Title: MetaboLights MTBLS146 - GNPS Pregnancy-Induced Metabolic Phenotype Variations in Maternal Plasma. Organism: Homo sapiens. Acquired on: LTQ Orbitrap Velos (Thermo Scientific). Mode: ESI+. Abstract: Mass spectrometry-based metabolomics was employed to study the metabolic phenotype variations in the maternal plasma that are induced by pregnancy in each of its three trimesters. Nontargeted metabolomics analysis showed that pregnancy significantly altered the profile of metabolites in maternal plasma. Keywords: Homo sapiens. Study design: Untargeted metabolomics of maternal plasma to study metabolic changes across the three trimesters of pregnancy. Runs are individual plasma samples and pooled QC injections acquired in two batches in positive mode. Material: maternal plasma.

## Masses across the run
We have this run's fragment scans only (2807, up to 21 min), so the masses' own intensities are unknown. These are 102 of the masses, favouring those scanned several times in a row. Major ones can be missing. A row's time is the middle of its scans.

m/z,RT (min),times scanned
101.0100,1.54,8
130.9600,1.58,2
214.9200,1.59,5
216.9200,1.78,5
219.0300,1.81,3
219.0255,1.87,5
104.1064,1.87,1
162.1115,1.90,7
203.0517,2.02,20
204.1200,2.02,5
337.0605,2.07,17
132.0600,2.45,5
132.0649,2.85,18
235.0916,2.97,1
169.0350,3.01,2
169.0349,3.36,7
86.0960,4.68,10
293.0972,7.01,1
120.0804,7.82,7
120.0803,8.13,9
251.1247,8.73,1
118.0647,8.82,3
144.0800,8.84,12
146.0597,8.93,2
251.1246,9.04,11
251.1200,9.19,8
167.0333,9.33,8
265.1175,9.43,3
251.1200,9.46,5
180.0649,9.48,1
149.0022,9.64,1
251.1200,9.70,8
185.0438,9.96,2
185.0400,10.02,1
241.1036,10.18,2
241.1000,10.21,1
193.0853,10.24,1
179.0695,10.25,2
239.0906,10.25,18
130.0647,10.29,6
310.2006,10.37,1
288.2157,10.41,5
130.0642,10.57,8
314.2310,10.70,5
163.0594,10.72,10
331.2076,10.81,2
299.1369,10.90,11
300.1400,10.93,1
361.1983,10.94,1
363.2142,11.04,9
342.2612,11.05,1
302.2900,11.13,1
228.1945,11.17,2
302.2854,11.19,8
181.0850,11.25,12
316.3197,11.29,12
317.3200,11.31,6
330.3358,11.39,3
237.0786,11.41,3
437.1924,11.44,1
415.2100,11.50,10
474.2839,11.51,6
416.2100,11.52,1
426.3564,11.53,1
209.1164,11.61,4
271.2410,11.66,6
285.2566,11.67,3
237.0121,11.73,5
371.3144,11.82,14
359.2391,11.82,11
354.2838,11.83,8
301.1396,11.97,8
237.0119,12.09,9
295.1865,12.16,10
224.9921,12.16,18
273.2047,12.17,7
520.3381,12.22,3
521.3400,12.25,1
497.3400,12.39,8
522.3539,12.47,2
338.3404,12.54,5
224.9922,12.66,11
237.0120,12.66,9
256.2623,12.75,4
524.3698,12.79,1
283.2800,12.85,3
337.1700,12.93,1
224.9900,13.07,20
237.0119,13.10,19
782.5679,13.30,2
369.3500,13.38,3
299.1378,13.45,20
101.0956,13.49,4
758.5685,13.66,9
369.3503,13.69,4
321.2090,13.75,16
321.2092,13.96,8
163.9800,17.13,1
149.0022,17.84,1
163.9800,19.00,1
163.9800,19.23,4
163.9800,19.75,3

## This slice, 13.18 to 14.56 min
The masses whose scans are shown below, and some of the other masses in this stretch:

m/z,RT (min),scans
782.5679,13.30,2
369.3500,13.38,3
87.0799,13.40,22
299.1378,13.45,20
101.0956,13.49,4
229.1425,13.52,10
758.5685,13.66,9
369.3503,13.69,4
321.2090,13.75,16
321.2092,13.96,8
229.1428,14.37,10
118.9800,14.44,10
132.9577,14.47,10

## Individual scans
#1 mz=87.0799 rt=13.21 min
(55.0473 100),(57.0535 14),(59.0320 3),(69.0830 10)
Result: Ion formula probably C5H11O+. A better scan would help confirm this. Much of the strong signal is not assigned to this ion.

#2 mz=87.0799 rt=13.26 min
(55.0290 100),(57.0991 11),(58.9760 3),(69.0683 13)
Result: The ion is C5H11O+. A better scan would help confirm this. Much of the strong signal is not assigned to this ion.

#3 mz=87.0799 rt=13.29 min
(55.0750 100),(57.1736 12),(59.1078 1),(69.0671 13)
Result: The ion is C5H11O+. A better scan would help confirm this. Much of the strong signal is not assigned to this ion.

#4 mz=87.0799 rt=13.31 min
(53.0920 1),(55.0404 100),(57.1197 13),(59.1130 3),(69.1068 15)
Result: Ion formula probably C5H11O+. A better scan would help confirm this. Much of the strong signal is not assigned to this ion.

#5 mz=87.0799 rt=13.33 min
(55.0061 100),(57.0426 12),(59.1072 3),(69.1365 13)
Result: Ion formula probably C5H11O+. A better scan would help confirm this. Much of the strong signal is not assigned to this ion.

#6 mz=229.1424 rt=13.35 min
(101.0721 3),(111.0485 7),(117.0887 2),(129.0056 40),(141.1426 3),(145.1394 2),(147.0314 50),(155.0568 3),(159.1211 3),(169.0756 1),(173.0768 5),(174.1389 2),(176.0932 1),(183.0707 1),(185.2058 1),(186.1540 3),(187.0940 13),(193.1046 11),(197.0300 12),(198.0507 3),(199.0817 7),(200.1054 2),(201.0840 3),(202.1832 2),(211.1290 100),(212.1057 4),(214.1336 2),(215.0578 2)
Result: Ion formula probably C12H21O4+. A better scan would help confirm this. Much of the strong signal is not assigned to this ion.

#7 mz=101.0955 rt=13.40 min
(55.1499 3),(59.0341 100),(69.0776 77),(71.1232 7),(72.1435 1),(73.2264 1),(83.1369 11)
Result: The ion is C6H13O+. A better scan would help confirm this. Much of the strong signal is not assigned to this ion.

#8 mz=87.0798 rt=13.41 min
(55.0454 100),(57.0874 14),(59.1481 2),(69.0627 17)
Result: Ion formula probably C5H11O+. A better scan would help confirm this. Much of the strong signal is not assigned to this ion.

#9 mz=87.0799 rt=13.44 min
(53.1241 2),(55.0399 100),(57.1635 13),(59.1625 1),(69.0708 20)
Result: Ion formula probably C5H11O+. A better scan would help confirm this. Much of the strong signal is not assigned to this ion.

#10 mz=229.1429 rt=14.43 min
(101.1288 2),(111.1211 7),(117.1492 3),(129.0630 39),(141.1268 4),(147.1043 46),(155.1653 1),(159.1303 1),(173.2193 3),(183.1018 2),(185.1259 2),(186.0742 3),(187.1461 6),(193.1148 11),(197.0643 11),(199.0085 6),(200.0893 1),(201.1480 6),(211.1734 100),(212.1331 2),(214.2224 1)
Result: Ion formula probably C12H21O4+. A better scan would help confirm this. Much of the strong signal is not assigned to this ion.

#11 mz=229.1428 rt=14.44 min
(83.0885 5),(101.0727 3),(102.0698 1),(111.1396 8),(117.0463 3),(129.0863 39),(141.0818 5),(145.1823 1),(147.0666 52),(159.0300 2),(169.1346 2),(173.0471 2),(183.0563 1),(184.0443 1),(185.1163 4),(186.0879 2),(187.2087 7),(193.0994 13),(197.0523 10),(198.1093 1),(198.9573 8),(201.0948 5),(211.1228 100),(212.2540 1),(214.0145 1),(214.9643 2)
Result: The ion is C12H21O4+. A better scan would help confirm this. Much of the strong signal is not assigned to this ion.

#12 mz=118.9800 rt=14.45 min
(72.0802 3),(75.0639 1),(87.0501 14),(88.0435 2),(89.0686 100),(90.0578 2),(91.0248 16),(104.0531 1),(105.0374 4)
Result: Reads as inorganic or metal-containing ion. A better scan would help confirm this.

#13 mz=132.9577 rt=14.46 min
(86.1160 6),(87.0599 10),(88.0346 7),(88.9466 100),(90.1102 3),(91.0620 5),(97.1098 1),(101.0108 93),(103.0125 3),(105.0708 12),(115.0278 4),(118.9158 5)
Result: Reads as inorganic or metal-containing ion. A better scan would help confirm this.

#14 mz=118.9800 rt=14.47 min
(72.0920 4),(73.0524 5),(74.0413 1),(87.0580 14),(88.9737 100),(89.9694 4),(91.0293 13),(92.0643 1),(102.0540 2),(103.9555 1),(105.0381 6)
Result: Reads as inorganic or metal-containing ion. A better scan would help confirm this.

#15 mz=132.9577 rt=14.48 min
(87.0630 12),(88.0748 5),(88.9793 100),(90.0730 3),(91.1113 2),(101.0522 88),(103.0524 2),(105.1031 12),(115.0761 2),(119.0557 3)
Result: Reads as inorganic or metal-containing ion. A better scan would help confirm this.

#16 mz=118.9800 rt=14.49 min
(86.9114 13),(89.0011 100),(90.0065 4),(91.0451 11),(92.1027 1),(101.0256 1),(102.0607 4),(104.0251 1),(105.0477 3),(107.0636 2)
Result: Reads as inorganic or metal-containing ion. A better scan would help confirm this.

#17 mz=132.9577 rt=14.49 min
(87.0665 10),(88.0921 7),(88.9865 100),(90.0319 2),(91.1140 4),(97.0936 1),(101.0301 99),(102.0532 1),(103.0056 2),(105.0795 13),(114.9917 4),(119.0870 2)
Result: Reads as inorganic or metal-containing ion. A better scan would help confirm this.

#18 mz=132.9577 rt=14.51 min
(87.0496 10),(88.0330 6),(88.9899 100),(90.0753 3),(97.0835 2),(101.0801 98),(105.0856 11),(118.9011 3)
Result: Reads as inorganic or metal-containing ion. A better scan would help confirm this.

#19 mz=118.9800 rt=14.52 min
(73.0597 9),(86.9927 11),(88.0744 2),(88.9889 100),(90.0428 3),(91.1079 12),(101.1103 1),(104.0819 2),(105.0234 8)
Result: Reads as inorganic or metal-containing ion. A better scan would help confirm this.

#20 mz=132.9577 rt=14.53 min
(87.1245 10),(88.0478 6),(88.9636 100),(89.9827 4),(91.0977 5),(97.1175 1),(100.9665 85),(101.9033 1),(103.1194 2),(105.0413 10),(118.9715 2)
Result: Reads as inorganic or metal-containing ion. A better scan would help confirm this.

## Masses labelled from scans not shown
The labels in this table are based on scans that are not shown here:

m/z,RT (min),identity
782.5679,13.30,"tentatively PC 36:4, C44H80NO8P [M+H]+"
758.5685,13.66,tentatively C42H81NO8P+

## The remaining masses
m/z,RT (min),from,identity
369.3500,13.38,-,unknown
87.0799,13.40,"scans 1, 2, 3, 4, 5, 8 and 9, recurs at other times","tentatively C5H11O+ (the spectrum may be mixed) (perhaps background, or a peak's tail)"
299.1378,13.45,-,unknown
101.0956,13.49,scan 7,probably C6H13O+ (the spectrum may be mixed)
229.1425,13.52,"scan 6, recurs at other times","tentatively C12H21O4+ (the spectrum may be mixed) (perhaps background, or a peak's tail)"
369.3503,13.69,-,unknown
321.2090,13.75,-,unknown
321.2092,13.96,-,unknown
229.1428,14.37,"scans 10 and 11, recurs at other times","tentatively C12H21O4+ (the spectrum may be mixed) (perhaps background, or a peak's tail)"
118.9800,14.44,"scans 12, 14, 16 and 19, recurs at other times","probably an inorganic or metal-containing ion (perhaps background, or a peak's tail)"
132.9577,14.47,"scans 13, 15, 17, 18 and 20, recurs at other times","probably an inorganic or metal-containing ion (perhaps background, or a peak's tail)"